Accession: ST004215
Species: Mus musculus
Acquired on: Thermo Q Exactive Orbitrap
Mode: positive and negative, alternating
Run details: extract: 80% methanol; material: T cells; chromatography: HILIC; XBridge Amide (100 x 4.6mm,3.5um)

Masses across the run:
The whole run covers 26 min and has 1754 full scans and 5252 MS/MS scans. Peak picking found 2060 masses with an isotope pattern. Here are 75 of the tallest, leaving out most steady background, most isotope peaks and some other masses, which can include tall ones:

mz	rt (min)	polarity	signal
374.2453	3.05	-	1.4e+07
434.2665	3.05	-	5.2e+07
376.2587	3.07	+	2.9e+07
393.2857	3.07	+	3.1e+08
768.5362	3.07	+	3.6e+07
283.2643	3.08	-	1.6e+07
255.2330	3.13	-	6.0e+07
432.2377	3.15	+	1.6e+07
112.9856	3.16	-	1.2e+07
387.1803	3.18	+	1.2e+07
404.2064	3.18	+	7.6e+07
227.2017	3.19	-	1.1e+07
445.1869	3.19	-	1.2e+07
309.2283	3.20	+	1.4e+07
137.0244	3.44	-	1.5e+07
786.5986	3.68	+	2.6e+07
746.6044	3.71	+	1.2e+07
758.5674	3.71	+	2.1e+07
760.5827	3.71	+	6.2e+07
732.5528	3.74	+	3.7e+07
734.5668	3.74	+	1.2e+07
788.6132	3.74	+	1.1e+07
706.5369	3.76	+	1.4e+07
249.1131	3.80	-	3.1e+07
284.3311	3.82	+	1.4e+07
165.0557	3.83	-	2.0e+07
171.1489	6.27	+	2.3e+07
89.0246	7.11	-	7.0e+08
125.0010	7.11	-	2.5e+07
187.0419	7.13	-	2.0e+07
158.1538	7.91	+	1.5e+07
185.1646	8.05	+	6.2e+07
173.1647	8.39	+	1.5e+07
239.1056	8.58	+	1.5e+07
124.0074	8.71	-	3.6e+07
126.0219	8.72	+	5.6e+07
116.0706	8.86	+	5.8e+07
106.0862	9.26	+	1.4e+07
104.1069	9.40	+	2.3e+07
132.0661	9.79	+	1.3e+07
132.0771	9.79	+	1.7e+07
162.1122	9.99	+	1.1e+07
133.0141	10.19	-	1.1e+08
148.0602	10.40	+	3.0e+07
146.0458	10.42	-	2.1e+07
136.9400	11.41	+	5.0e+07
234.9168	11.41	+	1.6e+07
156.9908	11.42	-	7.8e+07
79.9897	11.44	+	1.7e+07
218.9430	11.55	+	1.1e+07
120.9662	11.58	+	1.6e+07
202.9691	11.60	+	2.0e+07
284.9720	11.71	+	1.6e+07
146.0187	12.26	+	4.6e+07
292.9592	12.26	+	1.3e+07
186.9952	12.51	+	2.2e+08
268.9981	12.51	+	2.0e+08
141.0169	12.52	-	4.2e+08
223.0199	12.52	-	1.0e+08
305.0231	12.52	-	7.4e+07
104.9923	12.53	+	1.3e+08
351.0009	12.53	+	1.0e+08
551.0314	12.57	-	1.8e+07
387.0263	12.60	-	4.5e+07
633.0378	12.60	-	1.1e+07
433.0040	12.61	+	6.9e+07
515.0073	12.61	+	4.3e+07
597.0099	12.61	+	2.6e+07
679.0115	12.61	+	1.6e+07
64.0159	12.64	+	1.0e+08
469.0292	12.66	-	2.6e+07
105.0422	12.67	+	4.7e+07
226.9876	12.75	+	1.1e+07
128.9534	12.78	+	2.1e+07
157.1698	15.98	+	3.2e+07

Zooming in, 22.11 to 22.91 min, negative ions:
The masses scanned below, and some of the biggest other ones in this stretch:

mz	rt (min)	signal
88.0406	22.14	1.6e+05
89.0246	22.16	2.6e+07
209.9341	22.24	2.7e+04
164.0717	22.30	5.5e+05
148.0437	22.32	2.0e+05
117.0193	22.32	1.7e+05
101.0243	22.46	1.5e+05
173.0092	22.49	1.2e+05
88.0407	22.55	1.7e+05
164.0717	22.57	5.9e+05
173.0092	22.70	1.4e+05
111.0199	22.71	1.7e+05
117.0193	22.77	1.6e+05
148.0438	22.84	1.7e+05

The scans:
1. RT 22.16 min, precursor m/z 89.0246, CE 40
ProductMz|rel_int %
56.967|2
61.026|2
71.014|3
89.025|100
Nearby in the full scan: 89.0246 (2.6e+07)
C3H5O3-; most likely C3H6O3 as [M-H]-. No structure assigned.

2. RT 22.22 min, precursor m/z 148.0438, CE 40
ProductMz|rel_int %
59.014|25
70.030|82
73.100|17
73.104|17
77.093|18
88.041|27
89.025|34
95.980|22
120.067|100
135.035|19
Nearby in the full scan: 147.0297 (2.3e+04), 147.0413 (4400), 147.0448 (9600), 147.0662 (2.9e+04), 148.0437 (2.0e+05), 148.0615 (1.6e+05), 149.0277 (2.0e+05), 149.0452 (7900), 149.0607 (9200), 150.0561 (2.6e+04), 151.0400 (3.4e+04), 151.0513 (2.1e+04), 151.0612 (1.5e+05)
Ion formula probably C5H10NO2S-. Much of the strong signal is not assigned to this ion.

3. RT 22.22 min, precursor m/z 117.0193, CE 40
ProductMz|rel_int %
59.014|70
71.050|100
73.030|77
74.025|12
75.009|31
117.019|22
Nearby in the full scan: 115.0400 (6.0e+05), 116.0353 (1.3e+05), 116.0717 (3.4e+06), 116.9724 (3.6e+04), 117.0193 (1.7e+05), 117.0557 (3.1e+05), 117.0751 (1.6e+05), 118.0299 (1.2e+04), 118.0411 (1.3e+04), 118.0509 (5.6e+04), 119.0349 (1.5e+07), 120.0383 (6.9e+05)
Ion formula C4H5O4-; adduct and structure open. The spectrum may be mixed.
Annotated peaks:
117.019 C4H5O4- (precursor)
75.009 C2H3O3- (C2H2O lost)
73.030 C3H5O2- (CO2 lost)
59.014 C2H3O2- (C2H2O2 lost)

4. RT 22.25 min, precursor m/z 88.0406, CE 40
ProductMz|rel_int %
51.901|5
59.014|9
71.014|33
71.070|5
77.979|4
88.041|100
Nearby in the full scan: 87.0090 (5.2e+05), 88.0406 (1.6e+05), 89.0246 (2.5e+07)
Ion formula probably C3H6NO2-.
Annotated peaks:
88.041 C3H6NO2- (precursor)
71.014 C3H3O2- (NH3 lost)
59.014 C2H3O2- (CH3N lost)

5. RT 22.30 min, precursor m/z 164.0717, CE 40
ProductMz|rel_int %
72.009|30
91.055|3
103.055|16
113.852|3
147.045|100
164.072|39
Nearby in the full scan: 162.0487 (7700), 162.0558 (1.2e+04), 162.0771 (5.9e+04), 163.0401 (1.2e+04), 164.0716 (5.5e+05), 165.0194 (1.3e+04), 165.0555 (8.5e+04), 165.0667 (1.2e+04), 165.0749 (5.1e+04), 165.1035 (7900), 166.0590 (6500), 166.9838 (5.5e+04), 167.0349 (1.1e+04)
Likely Phenylalanine, NC(Cc1ccccc1)C(=O)O (C9H11NO2, [M-H]-). Likely class: Carboxylic acids and derivatives.
Ranked candidates for C9H11NO2 [M-H]-:
Phenylalanine, NC(Cc1ccccc1)C(=O)O, p=75%
other, p=25%
Annotated peaks:
164.072 C9H10NO2- (precursor)
147.045 C9H7O2- (NH3 lost)
103.055 C8H7- (CH3NO2 lost)
72.009 C2H2NO2- (C7H8 lost)

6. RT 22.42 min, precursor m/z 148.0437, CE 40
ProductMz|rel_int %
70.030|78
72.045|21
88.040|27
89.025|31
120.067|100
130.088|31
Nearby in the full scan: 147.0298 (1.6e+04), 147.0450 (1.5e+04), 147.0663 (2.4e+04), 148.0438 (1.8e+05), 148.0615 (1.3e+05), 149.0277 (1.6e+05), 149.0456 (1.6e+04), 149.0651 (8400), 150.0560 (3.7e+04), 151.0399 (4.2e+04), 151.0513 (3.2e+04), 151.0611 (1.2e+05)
Ion formula probably C5H10NO2S-. Much of the strong signal is not assigned to this ion.

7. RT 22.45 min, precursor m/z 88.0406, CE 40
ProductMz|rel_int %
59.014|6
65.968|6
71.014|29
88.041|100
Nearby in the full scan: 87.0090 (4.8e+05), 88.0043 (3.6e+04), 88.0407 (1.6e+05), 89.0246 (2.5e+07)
C3H6NO2-; most likely C3H7NO2 as [M-H]-. No structure assigned.
Ranked candidates for C3H7NO2 [M-H]-:
Alanine, CC(N)C(=O)O, p=30%
other, p=70%
Annotated peaks:
88.041 C3H6NO2- (precursor)
71.014 C3H3O2- (NH3 lost)
59.014 C2H3O2- (CH3N lost)

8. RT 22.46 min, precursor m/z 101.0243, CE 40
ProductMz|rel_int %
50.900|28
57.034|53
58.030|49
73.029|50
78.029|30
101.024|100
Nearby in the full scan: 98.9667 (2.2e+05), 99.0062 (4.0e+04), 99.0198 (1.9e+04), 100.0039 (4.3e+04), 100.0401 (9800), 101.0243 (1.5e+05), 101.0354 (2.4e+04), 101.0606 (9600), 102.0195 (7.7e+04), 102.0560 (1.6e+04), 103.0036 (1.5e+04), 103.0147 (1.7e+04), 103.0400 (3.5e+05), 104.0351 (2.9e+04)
[M-H]- of C4H6O3; a weak lead is 2-Oxobutyric acid, CCC(=O)C(=O)O or something close to it.

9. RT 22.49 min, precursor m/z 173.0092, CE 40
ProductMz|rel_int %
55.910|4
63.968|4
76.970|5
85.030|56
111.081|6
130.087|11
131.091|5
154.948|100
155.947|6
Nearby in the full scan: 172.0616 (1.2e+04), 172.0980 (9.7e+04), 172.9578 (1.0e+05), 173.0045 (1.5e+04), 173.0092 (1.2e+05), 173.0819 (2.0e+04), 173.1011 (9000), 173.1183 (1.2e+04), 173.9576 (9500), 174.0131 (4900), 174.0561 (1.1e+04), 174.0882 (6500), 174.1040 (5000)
Ion formula C6H5O6-; adduct and structure open. A better scan would help confirm this. Much of the strong signal is not assigned to this ion. The spectrum may be mixed.

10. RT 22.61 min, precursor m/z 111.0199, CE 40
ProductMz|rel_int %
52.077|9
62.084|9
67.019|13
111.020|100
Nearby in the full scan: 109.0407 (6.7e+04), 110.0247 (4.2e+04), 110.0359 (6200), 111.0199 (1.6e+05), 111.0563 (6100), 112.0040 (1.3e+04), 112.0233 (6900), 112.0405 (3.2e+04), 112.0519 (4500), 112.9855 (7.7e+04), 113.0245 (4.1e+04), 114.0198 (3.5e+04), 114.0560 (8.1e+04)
Ion formula C4H3N2O2-; adduct and structure open.

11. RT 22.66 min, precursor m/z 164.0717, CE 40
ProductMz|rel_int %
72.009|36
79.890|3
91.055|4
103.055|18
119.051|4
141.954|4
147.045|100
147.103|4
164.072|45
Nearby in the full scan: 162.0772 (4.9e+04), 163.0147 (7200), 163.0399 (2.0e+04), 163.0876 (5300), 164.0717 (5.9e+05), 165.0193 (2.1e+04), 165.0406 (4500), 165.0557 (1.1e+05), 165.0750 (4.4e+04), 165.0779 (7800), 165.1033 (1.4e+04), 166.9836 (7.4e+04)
Likely Phenylalanine, NC(Cc1ccccc1)C(=O)O (C9H11NO2, [M-H]-).
Ranked candidates for C9H11NO2 [M-H]-:
Phenylalanine, NC(Cc1ccccc1)C(=O)O, p=74%
other, p=26%
Annotated peaks:
164.072 C9H10NO2- (precursor)
147.045 C9H7O2- (NH3 lost)
119.051 C8H7O- (CH3NO lost)
103.055 C8H7- (CH3NO2 lost)
72.009 C2H2NO2- (C7H8 lost)

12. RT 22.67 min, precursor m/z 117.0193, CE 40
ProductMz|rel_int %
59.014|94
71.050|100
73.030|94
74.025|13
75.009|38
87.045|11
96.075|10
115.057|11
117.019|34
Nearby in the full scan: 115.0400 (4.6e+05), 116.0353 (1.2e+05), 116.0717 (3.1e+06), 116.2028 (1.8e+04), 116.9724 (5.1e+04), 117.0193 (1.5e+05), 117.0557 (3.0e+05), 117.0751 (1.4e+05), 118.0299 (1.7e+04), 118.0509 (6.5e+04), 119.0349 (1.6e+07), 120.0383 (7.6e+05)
Ion formula C4H5O4-; adduct and structure open. The spectrum may be mixed.
Annotated peaks:
117.019 C4H5O4- (precursor)
75.009 C2H3O3- (C2H2O lost)
73.030 C3H5O2- (CO2 lost)
59.014 C2H3O2- (C2H2O2 lost)

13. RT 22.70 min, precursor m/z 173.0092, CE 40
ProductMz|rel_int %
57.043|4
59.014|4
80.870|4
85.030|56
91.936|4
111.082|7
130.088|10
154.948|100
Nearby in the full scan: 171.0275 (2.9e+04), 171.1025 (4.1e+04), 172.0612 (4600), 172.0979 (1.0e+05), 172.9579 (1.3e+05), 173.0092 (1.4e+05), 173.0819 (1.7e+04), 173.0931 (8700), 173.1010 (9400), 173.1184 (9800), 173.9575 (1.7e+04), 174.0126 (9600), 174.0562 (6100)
Tentatively Aconitic acid, O=C(O)C=C(CC(=O)O)C(=O)O (C6H6O6, [M-H]-). Much of the strong signal is not assigned to this ion. The spectrum may be mixed.

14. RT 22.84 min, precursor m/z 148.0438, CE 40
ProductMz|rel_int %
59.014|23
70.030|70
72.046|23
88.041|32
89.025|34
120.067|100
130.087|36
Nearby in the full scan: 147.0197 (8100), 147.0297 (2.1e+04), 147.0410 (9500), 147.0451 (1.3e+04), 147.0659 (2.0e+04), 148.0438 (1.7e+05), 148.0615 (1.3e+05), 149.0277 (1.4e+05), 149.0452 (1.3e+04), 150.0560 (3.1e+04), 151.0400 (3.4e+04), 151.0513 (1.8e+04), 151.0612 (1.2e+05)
Ion formula probably C5H10NO2S-.

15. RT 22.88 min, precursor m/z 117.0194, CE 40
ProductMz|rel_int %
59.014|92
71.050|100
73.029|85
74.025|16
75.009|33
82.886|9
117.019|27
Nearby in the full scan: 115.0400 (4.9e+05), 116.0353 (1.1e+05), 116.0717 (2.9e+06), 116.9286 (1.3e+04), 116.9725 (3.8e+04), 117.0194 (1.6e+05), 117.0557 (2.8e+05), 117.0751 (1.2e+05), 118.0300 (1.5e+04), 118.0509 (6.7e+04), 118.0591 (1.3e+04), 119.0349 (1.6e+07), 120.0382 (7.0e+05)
Ion formula C4H5O4-; adduct and structure open. The spectrum may be mixed.
Annotated peaks:
117.019 C4H5O4- (precursor)
75.009 C2H3O3- (C2H2O lost)
73.029 C3H5O2- (CO2 lost)
59.014 C2H3O2- (C2H2O2 lost)

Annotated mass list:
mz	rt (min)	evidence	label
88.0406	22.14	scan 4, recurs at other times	tentatively C3H6NO2- (perhaps background, or a peak's tail)
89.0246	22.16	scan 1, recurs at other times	probably C3H6O3 [M-H]- (perhaps background, or a peak's tail)
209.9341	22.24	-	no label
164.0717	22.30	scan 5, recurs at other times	likely Phenylalanine, C9H11NO2 [M-H]- (perhaps background, or a peak's tail)
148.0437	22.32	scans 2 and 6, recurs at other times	tentatively C5H10NO2S- (the spectrum may be mixed) (perhaps background, or a peak's tail)
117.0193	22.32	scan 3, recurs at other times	C4H5O4- (the spectrum may be mixed) (perhaps background, or a peak's tail)
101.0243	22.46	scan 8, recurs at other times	tentatively 2-Oxobutyric acid or an isomer, C4H6O3 [M-H]- (perhaps background, or a peak's tail)
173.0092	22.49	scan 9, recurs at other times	probably C6H5O6- (the spectrum may be mixed) (perhaps background, or a peak's tail)
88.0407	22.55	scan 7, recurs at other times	probably C3H7NO2 [M-H]- (perhaps background, or a peak's tail)
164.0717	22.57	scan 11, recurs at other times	likely Phenylalanine, C9H11NO2 [M-H]- (perhaps background, or a peak's tail)
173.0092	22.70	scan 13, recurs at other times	tentatively Aconitic acid, C6H6O6 [M-H]- (the spectrum may be mixed) (perhaps background, or a peak's tail)
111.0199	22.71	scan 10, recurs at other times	probably C4H3N2O2- (perhaps background, or a peak's tail)
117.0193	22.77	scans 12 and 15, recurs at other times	C4H5O4- (the spectrum may be mixed) (perhaps background, or a peak's tail)
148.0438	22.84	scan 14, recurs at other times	tentatively C5H10NO2S- (perhaps background, or a peak's tail)